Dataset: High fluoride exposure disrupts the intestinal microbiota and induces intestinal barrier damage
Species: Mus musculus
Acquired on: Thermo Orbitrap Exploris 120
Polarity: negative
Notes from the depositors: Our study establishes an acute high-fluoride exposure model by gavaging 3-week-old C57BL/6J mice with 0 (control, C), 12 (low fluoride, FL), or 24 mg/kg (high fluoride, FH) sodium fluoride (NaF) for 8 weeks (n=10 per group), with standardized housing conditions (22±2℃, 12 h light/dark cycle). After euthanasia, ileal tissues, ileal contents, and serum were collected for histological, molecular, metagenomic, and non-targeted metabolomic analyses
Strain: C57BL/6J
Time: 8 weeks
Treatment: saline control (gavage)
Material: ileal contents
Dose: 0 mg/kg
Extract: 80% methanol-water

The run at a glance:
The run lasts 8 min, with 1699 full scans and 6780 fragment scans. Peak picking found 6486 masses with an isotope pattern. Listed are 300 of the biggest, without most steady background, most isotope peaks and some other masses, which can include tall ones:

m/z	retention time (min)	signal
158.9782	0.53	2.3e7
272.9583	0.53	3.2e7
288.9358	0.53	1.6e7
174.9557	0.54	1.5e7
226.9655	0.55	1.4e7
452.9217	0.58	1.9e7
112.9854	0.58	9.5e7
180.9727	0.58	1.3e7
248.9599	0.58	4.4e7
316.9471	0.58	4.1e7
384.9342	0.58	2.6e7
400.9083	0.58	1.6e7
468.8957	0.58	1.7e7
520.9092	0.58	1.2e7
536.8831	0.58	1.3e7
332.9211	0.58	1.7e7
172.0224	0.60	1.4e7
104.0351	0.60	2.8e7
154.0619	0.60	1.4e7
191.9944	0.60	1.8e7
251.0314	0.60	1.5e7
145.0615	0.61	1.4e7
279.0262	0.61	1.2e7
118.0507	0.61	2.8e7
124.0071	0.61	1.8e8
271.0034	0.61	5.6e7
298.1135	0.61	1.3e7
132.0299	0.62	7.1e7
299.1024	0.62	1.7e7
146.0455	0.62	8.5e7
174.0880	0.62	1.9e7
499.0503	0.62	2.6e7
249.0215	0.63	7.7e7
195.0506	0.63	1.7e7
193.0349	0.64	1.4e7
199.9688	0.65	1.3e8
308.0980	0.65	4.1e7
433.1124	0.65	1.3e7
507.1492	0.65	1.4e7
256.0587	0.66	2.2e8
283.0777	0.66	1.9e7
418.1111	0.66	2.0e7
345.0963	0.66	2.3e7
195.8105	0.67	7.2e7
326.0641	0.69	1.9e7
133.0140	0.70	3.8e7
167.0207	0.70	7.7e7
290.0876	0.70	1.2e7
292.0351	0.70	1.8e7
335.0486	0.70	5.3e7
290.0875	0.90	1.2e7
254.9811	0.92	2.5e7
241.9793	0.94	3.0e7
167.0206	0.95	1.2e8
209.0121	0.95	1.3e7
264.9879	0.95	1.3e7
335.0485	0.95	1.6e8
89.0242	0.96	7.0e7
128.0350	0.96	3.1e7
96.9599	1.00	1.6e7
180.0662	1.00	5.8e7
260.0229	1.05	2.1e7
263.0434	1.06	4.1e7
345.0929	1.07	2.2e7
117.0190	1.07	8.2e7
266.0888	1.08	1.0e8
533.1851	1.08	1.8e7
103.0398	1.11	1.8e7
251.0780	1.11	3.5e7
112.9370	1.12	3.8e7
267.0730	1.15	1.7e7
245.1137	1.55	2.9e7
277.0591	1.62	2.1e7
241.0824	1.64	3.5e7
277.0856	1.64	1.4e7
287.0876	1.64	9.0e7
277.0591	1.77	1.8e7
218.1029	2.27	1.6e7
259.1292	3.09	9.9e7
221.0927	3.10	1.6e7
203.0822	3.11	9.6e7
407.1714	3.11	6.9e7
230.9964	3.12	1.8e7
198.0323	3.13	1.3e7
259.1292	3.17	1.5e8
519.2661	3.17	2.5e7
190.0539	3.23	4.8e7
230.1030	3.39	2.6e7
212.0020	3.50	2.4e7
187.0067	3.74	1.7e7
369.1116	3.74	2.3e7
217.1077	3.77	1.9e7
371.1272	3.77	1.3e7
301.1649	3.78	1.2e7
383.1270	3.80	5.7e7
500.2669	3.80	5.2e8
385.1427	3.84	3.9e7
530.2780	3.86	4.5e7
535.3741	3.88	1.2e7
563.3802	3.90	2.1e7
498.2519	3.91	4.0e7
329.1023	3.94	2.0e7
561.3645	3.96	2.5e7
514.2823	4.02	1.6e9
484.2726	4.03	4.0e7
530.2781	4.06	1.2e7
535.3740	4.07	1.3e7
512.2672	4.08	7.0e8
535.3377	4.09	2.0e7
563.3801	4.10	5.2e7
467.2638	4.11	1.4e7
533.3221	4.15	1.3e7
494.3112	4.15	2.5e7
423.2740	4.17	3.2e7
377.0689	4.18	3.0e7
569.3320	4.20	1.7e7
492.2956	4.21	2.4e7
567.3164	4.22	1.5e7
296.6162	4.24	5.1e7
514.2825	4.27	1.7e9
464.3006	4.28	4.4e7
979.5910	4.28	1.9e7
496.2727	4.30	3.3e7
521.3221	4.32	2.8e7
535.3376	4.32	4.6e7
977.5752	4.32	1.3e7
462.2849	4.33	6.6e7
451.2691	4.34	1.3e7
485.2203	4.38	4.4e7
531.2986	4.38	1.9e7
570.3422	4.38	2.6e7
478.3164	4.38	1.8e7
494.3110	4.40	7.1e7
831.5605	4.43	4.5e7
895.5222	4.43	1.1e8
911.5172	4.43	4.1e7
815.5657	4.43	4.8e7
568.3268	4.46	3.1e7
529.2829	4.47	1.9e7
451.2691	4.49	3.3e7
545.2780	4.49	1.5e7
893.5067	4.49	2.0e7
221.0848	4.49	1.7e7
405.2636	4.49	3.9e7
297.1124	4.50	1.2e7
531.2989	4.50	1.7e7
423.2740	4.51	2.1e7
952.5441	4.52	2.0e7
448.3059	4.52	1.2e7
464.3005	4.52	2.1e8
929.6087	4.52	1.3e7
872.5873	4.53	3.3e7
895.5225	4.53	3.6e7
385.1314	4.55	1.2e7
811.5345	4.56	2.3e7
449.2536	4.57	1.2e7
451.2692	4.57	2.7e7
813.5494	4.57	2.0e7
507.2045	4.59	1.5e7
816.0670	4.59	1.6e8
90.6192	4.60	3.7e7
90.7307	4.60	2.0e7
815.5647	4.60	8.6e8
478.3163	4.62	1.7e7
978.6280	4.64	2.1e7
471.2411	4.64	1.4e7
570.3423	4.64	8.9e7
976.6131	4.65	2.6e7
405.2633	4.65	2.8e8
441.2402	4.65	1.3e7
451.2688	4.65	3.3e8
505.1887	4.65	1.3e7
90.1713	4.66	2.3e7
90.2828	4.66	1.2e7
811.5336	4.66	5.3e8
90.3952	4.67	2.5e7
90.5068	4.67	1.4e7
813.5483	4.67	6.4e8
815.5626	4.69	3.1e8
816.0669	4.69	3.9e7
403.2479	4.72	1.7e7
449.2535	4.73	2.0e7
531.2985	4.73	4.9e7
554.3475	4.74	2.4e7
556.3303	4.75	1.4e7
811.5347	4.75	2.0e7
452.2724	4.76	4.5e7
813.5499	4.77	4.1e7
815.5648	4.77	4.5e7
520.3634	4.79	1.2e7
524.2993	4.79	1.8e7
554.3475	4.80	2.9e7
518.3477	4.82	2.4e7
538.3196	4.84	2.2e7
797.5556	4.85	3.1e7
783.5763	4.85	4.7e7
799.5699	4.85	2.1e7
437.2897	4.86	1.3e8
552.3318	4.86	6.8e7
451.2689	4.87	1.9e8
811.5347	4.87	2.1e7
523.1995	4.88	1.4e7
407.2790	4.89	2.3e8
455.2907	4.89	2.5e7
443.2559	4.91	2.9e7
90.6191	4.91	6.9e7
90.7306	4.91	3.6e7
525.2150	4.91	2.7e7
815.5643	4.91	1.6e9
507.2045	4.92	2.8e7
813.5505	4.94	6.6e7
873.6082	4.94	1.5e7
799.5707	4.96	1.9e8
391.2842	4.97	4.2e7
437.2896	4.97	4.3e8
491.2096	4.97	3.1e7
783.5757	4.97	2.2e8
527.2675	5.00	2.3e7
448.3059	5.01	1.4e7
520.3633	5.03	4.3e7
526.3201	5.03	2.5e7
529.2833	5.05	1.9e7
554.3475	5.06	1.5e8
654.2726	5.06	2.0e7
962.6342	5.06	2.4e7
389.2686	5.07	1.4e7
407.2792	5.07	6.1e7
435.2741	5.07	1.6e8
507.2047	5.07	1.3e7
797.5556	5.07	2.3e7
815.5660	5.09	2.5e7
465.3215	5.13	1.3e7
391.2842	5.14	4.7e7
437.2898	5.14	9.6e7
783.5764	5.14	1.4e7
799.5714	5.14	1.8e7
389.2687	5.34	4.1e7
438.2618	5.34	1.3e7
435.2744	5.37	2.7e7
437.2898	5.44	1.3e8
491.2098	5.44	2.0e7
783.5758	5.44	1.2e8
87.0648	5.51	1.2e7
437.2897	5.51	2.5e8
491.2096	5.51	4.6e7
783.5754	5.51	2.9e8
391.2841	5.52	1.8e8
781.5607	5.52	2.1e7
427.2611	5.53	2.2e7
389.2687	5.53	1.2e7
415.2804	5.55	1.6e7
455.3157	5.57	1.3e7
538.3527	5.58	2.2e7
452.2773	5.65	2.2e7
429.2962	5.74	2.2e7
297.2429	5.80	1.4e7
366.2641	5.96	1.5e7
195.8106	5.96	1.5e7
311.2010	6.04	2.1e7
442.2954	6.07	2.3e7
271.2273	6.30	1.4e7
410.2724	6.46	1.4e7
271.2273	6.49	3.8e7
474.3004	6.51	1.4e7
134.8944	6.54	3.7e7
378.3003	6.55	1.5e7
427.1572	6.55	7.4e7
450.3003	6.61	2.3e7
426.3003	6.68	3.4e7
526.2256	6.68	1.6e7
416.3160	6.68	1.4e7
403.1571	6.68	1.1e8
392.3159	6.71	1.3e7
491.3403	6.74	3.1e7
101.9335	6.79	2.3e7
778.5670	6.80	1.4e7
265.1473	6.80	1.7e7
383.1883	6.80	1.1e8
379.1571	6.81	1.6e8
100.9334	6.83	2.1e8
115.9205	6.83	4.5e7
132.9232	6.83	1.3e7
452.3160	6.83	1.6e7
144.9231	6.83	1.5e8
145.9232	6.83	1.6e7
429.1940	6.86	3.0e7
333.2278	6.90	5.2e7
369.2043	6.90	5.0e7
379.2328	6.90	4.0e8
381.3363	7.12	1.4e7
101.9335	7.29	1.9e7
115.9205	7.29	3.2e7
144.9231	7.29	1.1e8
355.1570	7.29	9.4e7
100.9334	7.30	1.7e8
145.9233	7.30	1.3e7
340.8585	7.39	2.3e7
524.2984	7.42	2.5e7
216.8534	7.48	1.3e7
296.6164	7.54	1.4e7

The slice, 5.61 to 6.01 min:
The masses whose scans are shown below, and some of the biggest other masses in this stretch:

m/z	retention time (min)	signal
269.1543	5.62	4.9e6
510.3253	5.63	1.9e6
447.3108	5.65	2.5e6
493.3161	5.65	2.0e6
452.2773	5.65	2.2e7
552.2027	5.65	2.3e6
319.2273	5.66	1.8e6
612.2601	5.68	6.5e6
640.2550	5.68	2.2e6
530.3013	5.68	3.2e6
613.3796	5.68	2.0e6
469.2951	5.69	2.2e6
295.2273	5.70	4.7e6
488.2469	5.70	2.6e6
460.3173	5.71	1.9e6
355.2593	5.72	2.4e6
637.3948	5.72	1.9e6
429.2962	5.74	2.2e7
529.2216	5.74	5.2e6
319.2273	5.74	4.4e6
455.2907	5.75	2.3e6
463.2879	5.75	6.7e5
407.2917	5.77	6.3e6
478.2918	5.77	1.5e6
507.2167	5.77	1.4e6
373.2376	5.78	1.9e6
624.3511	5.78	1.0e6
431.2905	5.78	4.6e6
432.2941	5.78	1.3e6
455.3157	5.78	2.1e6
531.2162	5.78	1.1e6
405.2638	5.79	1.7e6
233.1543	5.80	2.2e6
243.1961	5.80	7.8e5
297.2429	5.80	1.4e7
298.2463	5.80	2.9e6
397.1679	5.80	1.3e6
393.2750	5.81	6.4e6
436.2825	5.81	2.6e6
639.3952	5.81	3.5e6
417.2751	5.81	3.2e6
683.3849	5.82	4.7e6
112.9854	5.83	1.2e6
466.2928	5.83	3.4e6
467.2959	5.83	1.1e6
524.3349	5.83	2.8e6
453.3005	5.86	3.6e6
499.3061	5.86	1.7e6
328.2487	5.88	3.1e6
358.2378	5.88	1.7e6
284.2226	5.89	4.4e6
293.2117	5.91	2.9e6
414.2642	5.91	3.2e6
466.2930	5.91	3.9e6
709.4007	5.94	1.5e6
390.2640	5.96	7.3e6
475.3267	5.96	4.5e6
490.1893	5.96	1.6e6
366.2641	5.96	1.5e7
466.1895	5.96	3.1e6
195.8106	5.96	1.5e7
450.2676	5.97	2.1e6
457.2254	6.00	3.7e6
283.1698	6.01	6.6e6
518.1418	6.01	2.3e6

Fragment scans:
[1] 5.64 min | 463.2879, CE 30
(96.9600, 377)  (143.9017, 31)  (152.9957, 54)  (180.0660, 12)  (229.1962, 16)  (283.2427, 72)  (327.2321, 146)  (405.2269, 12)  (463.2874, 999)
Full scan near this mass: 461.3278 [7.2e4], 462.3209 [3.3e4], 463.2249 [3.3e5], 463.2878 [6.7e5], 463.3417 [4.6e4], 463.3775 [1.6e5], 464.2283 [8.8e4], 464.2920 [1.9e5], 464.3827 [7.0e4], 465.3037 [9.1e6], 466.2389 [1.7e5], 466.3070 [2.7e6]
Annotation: Best ion formula, uncertain: C27H43O4S-. (p = 0.67). Class: Steroids and steroid derivatives.
Structure candidates for C27H44O4S [M-H]-, most likely first:
  27% CC(C)=CCCC(C)C1CCC2C3=CCC4CC(OS(=O)(=O)O)CCC4(C)C3CCC21C
  6% Vitamin D3 sulfoconjugate, C=C1CCC(OS(=O)(=O)O)CC1=CC=C1CCCC2(C)C1CCC2C(C)CCCC(C)C
  67% something else
Peak assignments:
  96.9600: HO4S-
  229.1962: C17H25-
  283.2427: C21H31-
  327.2321: C22H31O2-
  463.2874: C27H43O4S- precursor

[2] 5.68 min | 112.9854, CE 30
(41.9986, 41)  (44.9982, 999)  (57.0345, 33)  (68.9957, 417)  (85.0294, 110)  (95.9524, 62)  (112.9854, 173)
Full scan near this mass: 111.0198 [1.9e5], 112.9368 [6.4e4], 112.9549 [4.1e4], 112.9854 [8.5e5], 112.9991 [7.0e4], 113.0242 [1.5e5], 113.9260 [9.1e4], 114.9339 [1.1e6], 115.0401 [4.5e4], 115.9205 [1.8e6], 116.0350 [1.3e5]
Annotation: Ion formula C2F3O2-; adduct and structure open. Much of the strong signal is not assigned to this ion.

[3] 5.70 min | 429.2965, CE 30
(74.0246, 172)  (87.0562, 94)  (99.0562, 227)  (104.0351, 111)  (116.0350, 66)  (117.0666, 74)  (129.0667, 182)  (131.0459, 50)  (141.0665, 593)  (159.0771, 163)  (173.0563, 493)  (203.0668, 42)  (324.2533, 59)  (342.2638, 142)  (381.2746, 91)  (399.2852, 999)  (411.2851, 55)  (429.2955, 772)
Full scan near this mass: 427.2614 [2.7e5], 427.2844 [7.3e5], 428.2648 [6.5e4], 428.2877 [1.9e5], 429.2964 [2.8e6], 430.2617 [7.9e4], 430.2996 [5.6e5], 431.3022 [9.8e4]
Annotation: C22H41N2O6-; most likely C22H42N2O6 as [M-H]-. No structure assigned. (p = 1.00). Class: Carboxylic acids and derivatives.
Structure candidates for C22H42N2O6 [M-H]-, most likely first:
  24% N-3-hydroxy-13-methyl-hexadecanoyl glycyl-serine, CC(C)CCCCCCCCCCCC(O)CC(=O)NCC(=O)NC(CO)C(=O)O
  8% CCCCCCCCCCCCCCC(O)CC(=O)NCC(=O)NC(CO)C(=O)O (in silico)
  68% something else
Peak assignments:
  74.0246: C2H4NO2-
  87.0562: C3H7N2O-
  99.0562: C4H7N2O-
  104.0351: C3H6NO3-
  116.0350: C4H6NO3-
  117.0666: C4H9N2O2-
  129.0667: C5H9N2O2-
  131.0459: C4H7N2O3-
  141.0665: C6H9N2O2-
  159.0771: C6H11N2O3-
  173.0563: C6H9N2O4-
  203.0668: C7H11N2O5-
  324.2533: C19H34NO3-
  342.2638: C19H36NO4- loss of C3H5NO2
  381.2746: C21H37N2O4- loss of CH4O2
  399.2852: C21H39N2O5- loss of CH2O
  411.2851: C22H39N2O5- loss of H2O
  429.2955: C22H41N2O6- precursor

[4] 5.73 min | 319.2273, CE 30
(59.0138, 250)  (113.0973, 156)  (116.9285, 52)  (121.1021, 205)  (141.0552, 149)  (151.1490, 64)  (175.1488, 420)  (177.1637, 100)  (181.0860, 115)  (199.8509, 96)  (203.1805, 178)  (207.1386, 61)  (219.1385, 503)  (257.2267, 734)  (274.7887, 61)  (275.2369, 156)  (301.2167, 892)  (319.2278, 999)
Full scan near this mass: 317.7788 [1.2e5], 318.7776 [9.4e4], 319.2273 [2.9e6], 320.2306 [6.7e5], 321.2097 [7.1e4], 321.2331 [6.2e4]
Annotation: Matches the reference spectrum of FA 20:4;O: C20H32O3, ion [M-H]-.
Peak assignments:
  59.0138: C2H3O2-
  113.0973: C7H13O-
  121.1021: C9H13-
  151.1490: C11H19-
  175.1488: C13H19-
  177.1637: C13H21-
  203.1805: C15H23-
  219.1385: C14H19O2-
  257.2267: C19H29- loss of CH2O3
  275.2369: C19H31O- loss of CO2
  301.2167: C20H29O2- loss of H2O
  319.2278: C20H31O3- precursor

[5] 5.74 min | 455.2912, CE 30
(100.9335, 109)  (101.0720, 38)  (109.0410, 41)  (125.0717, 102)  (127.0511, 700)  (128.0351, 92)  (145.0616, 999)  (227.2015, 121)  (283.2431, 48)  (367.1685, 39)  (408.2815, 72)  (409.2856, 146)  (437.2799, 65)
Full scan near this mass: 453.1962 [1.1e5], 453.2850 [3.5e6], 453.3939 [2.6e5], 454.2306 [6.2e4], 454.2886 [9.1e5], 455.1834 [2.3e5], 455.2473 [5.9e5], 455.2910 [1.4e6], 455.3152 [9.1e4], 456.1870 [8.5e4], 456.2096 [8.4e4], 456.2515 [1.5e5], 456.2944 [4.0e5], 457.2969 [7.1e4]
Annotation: Ion formula C27H39N2O4-; adduct and structure open. (p = 1.00). Class: Carboxylic acids and derivatives.
Peak assignments:
  109.0410: C5H5N2O-
  125.0717: C6H9N2O-
  127.0511: C5H7N2O2-
  128.0351: C5H6NO3-
  145.0616: C5H9N2O3-
  227.2015: C14H27O2-
  283.2431: C21H31-
  409.2856: C26H37N2O2- loss of CH2O2
  437.2799: C27H37N2O3- loss of H2O

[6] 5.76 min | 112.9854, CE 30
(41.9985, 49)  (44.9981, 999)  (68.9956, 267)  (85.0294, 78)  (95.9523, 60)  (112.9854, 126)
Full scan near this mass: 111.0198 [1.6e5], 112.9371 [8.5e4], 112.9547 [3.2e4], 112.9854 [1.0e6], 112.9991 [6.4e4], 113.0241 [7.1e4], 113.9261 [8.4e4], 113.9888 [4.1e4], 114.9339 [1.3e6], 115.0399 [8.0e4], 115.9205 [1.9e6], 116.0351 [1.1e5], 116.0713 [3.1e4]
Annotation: Ion formula C2F3O2-; adduct and structure open. Much of the strong signal is not assigned to this ion.

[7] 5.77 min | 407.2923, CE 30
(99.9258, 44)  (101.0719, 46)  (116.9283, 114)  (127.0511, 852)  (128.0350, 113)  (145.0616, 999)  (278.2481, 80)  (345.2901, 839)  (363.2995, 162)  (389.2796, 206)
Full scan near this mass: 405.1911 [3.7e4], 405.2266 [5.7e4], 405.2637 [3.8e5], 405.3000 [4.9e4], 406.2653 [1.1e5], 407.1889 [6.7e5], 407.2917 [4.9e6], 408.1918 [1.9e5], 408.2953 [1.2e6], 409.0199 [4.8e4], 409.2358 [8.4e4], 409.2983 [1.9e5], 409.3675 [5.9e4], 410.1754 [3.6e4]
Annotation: Formula: undetermined. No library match.

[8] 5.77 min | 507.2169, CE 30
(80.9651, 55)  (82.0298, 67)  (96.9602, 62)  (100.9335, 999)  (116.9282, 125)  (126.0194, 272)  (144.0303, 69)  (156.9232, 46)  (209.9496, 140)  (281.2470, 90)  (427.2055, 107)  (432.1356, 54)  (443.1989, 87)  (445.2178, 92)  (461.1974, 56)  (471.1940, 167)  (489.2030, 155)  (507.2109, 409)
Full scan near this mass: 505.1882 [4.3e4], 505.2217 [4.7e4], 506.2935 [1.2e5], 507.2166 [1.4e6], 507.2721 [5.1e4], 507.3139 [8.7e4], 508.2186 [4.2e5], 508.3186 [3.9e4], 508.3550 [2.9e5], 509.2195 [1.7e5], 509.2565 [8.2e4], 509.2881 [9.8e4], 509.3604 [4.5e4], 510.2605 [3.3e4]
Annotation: Formula: undetermined. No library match.

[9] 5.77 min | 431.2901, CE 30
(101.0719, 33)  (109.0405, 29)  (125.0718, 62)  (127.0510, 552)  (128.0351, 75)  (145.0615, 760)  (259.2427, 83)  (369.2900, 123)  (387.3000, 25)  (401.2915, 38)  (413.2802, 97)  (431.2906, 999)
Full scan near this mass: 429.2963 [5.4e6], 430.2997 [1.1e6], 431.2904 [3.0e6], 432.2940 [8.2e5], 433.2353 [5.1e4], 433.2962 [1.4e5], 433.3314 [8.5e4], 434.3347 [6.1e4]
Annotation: Probably FA 20:4 amide of glutamine, C25H40N2O4, as [M-H]-. (p = 0.70).
Peak assignments:
  101.0719: C4H9N2O-
  125.0718: C6H9N2O-
  127.0510: C5H7N2O2-
  128.0351: C5H6NO3-
  145.0615: C5H9N2O3-
  259.2427: C19H31-
  369.2900: C24H37N2O- loss of CH2O3
  413.2802: C25H37N2O3- loss of H2O
  431.2906: C25H39N2O4- precursor

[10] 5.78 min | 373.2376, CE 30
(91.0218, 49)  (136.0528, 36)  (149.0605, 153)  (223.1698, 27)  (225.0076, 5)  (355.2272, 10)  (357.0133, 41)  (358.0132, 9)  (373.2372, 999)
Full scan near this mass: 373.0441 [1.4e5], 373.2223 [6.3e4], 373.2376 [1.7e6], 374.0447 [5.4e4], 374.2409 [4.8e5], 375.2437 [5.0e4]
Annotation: Tentatively CC(=CCCC1(C)CCc2cc(O)c(C)c(C)c2O1)CCCC(C)C(=O)O (C23H34O4, [M-H]-). (p = 0.53).
Structure candidates for C23H34O4 [M-H]-, most likely first:
  53% CC(=CCCC1(C)CCc2cc(O)c(C)c(C)c2O1)CCCC(C)C(=O)O
  47% something else
Peak assignments:
  136.0528: C8H8O2-•
  149.0605: C9H9O2-
  223.1698: C14H23O2-
  355.2272: C23H31O3- loss of H2O
  373.2372: C23H33O4- precursor

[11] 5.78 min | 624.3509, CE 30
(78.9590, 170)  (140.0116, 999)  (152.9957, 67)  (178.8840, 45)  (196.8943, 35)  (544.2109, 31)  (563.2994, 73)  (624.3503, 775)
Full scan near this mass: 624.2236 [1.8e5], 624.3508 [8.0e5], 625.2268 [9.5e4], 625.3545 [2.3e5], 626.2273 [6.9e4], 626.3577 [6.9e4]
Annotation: Best ion formula, uncertain: C29H55NO11P-. (p = 0.51).
Peak assignments:
  78.9590: O3P-
  140.0116: C2H7NO4P-
  152.9957: C3H6O5P-
  563.2994: C27H48O10P- loss of C2H7NO
  624.3503: C29H55NO11P- precursor

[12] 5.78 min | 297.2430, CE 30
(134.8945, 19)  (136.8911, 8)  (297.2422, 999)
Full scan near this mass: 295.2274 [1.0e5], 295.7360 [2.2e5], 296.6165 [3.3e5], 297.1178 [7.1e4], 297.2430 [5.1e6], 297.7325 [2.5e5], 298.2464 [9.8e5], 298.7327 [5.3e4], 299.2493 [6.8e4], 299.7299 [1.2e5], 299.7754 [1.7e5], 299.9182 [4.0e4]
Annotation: Ion formula C18H33O3-; adduct and structure open. A better scan would help confirm this.

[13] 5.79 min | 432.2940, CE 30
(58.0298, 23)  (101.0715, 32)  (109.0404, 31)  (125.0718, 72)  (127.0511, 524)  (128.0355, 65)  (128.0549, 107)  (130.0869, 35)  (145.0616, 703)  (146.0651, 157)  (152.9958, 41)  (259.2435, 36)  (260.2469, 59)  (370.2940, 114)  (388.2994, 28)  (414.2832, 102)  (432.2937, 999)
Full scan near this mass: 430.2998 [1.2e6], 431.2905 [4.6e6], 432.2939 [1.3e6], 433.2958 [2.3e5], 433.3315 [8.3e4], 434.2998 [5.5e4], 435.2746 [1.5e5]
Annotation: A weak lead: FA 20:4 amide of glutamine, C25H40N2O4, [M-H]-. The selected precursor is its M+1 isotope peak. (p = 0.66)

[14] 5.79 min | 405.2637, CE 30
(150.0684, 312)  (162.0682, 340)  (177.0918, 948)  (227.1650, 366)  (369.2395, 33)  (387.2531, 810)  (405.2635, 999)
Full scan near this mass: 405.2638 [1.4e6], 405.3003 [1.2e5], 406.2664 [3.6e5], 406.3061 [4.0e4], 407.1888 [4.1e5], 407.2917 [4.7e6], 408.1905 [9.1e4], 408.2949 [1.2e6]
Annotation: Ion formula C24H37O5-; adduct and structure open. (p = 1.00).
Peak assignments:
  150.0684: C9H10O2-•
  162.0682: C10H10O2-•
  177.0918: C11H13O2-
  227.1650: C13H23O3-
  387.2531: C24H35O4- loss of H2O
  405.2635: C24H37O5- precursor

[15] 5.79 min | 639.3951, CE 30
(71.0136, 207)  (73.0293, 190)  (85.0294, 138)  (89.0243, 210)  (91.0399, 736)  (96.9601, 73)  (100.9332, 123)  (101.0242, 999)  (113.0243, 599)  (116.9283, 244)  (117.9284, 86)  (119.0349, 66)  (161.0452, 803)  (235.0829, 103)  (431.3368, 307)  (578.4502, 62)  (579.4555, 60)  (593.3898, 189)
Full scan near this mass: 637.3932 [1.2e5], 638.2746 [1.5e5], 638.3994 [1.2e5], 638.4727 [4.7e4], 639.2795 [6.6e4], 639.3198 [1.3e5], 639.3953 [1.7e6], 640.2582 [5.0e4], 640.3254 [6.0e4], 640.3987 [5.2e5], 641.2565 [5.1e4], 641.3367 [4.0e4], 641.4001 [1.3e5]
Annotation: Ion formula C31H59O13-; adduct and structure open. (p = 0.99).
Peak assignments:
  71.0136: C3H3O2-
  73.0293: C3H5O2-
  85.0294: C4H5O2-
  89.0243: C3H5O3-
  91.0399: C3H7O3-
  101.0242: C4H5O3-
  113.0243: C5H5O3-
  119.0349: C4H7O4-
  161.0452: C6H9O5-
  431.3368: C24H47O6-
  593.3898: C30H57O11- loss of CH2O2

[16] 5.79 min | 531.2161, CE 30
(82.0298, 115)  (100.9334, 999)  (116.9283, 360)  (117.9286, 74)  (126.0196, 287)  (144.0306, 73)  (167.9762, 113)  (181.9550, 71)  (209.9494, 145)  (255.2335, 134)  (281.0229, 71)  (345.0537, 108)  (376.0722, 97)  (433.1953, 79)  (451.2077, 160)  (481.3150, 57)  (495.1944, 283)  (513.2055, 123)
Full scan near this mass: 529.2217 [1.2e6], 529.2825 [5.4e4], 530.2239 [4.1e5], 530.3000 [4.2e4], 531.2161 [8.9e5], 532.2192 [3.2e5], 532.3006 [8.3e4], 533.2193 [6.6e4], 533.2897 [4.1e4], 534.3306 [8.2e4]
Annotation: Losses from the precursor: H2O to 513.2055, 2 H2O to 495.1944. Formula: undetermined. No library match.

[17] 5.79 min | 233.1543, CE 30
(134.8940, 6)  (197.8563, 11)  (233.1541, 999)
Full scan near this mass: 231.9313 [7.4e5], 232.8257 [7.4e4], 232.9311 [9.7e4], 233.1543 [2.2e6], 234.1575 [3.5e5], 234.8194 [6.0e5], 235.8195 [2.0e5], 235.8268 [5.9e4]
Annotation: Best ion formula, uncertain: C15H21O2-. A better scan would help confirm this.

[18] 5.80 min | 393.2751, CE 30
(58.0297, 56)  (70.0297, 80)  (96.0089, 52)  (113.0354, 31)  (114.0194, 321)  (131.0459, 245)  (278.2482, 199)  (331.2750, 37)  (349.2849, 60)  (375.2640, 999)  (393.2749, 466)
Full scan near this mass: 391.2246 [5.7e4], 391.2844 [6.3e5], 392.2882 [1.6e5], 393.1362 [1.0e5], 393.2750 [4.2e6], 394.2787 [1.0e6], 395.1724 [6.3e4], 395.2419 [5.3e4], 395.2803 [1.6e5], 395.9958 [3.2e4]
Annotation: C22H37N2O4-; most likely C22H38N2O4 as [M-H]-. No structure assigned. (p = 1.00). Class: Carboxylic acids and derivatives.
Peak assignments:
  58.0297: C2H4NO-
  70.0297: C3H4NO-
  96.0089: C4H2NO2-
  114.0194: C4H4NO3-
  131.0459: C4H7N2O3-
  278.2482: C18H32NO-
  349.2849: C21H37N2O2- loss of CO2
  375.2640: C22H35N2O3- loss of H2O
  393.2749: C22H37N2O4- precursor

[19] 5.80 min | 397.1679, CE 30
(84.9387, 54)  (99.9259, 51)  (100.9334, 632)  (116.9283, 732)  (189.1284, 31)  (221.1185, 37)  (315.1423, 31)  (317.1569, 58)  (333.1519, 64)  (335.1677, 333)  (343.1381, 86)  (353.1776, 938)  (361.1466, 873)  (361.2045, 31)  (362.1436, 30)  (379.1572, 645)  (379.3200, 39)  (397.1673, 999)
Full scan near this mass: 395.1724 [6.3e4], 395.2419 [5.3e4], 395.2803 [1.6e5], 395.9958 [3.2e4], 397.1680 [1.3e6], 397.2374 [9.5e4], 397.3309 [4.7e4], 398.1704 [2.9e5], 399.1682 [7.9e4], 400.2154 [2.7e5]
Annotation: Losses from the precursor: H2O to 379.1572, 2 H2O to 361.1466, CO2 to 353.1776. Formula: undetermined. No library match.

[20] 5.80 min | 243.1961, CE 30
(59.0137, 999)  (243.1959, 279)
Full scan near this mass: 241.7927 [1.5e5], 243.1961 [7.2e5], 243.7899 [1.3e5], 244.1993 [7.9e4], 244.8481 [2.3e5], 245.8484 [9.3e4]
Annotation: Tentatively 2-hydroxymyristate, CCCCCCCCCCCCC(O)C(=O)O or a related isomer (C14H28O3, [M-H]-). (p = 0.55). Class: Fatty Acyls. A better scan would help confirm this.
Peak assignments:
  59.0137: C2H3O2-
  243.1959: C14H27O3- precursor

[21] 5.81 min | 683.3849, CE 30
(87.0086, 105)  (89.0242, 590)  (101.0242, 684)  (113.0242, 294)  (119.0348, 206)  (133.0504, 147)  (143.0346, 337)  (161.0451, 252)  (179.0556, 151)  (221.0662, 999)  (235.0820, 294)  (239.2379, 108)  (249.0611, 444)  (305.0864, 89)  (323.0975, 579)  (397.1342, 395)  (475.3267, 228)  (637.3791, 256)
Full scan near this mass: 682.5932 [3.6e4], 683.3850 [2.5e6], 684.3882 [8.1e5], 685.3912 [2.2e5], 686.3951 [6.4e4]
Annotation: Ion formula C32H59O15-; adduct and structure open. (p = 0.97).
Peak assignments:
  87.0086: C3H3O3-
  89.0242: C3H5O3-
  101.0242: C4H5O3-
  113.0242: C5H5O3-
  119.0348: C4H7O4-
  133.0504: C5H9O4-
  143.0346: C6H7O4-
  161.0451: C6H9O5-
  179.0556: C6H11O6-
  221.0662: C8H13O7-
  235.0820: C9H15O7-
  239.2379: C16H31O-
  249.0611: C9H13O8-
  305.0864: C12H17O9-
  323.0975: C12H19O10-
  397.1342: C15H25O12-
  475.3267: C25H47O8-
  637.3791: C31H57O13- loss of CH2O2

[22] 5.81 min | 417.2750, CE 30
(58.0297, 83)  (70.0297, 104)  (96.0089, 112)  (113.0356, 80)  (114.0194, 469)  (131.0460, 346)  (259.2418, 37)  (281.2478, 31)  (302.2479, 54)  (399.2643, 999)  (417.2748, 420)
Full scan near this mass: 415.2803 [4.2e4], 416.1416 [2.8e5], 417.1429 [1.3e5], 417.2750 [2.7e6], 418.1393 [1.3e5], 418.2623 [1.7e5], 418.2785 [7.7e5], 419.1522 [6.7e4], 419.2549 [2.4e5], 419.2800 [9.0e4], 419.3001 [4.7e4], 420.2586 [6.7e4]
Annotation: Level 3: related to the [M-H]- ion of Asn-UDCA, CC(CCC(=O)NC(CC(N)=O)C(=O)O)C1CCC2C3C(O)CC4CC(O)CCC4(C)C3CCC12C, with -C4H8O2 (-88.0524 Da). 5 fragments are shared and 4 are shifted. So [M-H]- of C24H38N2O4. The formula is firmer than the structure.
Peak assignments:
  70.0297: C3H4NO-
  96.0089: C4H2NO2-
  113.0356: C4H5N2O2-
  114.0194: C4H4NO3-
  131.0460: C4H7N2O3-
  302.2479: C20H32NO-
  399.2643: C24H35N2O3- loss of H2O
  417.2748: C24H37N2O4- precursor

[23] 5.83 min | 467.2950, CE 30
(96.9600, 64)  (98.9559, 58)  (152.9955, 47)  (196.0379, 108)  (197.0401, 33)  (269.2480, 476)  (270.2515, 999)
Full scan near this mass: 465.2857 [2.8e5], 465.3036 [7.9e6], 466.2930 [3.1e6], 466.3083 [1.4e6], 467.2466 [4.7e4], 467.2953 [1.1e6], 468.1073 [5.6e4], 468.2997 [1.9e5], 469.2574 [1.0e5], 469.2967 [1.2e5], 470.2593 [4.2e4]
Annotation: Ion formula C22H45NO7P-; adduct and structure open. The selected precursor is its M+1 isotope peak.

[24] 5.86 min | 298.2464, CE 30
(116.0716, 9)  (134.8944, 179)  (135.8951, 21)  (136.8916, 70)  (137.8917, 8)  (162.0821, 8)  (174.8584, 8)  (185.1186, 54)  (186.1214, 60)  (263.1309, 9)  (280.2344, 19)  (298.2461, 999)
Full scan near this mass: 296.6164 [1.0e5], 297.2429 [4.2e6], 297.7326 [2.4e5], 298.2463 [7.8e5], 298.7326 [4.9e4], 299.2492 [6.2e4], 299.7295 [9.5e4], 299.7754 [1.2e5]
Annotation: Ion formula C18H33O3-; adduct and structure open. The selected precursor is its M+1 isotope peak.

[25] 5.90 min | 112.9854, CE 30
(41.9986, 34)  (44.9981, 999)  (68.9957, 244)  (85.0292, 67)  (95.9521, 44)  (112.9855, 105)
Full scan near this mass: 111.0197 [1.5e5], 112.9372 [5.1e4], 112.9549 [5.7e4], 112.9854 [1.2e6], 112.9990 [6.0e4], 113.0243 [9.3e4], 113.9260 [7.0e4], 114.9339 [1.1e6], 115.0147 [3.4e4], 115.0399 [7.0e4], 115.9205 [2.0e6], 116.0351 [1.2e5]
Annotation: Ion formula C2F3O2-; adduct and structure open. Much of the strong signal is not assigned to this ion.

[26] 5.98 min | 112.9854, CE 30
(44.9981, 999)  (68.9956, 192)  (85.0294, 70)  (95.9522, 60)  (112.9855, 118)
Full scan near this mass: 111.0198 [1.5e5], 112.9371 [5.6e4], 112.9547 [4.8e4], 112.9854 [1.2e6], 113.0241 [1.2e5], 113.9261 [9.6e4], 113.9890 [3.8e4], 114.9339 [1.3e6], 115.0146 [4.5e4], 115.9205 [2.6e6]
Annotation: Ion formula C2F3O2-; adduct and structure open. Much of the strong signal is not assigned to this ion.

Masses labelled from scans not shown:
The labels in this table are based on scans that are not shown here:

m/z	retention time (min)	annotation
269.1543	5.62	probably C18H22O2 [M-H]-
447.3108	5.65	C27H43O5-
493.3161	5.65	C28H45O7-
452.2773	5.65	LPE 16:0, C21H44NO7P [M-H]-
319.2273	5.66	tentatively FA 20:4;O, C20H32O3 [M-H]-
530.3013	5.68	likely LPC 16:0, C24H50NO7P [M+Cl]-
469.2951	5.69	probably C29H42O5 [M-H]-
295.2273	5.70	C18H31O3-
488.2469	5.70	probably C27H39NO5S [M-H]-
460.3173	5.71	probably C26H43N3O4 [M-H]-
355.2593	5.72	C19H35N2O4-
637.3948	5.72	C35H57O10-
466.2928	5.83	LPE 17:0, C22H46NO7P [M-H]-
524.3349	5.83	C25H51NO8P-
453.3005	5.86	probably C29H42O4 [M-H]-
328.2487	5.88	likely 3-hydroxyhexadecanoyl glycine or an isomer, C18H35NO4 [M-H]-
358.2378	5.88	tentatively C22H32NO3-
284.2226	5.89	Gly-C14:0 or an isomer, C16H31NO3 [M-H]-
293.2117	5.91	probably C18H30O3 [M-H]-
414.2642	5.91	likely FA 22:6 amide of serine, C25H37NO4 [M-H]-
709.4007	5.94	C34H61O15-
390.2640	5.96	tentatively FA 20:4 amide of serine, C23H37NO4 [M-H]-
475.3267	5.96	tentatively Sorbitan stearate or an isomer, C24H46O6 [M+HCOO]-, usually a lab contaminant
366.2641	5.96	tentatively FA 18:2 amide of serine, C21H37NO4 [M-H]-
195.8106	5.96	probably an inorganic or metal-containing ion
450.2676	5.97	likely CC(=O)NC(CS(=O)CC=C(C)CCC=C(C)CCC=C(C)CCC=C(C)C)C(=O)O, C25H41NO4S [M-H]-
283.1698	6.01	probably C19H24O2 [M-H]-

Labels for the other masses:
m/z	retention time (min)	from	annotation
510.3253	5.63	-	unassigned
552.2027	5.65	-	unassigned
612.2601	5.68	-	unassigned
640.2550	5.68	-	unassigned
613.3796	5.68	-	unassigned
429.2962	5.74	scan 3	probably C22H42N2O6 [M-H]-
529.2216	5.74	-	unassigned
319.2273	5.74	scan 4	putatively FA 20:4;O, C20H32O3 [M-H]-
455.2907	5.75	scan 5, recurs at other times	C27H39N2O4- (perhaps background, or a peak's tail)
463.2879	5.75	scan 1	tentatively C27H43O4S-
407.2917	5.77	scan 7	unassigned
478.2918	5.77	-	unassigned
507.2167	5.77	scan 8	unassigned
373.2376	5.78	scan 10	tentatively CC(=CCCC1(C)CCc2cc(O)c(C)c(C)c2O1)CCCC(C)C(=O)O, C23H34O4 [M-H]-
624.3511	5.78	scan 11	tentatively C29H55NO11P-
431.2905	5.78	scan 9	likely FA 20:4 amide of glutamine, C25H40N2O4 [M-H]-
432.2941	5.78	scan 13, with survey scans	probably an isotope peak of 431.2905
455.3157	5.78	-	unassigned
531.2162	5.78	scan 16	unassigned
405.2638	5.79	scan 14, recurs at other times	C24H37O5- (perhaps background, or a peak's tail)
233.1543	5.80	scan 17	tentatively C15H21O2-
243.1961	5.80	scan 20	tentatively 2-hydroxymyristate or an isomer, C14H28O3 [M-H]-
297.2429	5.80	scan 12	probably C18H33O3-
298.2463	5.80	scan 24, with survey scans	probably an isotope peak of 297.2429
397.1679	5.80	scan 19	unassigned
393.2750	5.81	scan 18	probably C22H38N2O4 [M-H]-
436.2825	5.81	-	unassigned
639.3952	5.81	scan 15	C31H59O13-
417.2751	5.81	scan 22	probably C24H38N2O4 [M-H]-
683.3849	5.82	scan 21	C32H59O15-
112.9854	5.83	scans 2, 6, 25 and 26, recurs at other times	probably C2F3O2- (the spectrum may be mixed) (perhaps background, or a peak's tail)
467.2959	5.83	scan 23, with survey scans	probably an isotope peak of 466.2928
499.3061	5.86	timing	probably [M+HCOO]- of the molecule that gives 453.3005 (C29H42O4)
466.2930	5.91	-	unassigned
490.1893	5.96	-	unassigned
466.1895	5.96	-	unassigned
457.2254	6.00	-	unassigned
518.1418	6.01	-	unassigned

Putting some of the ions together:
- At 5.86 min, 2 masses probably come from one molecule, C29H42O4: 453.3005 [M-H]- and 499.3061 [M+HCOO]-.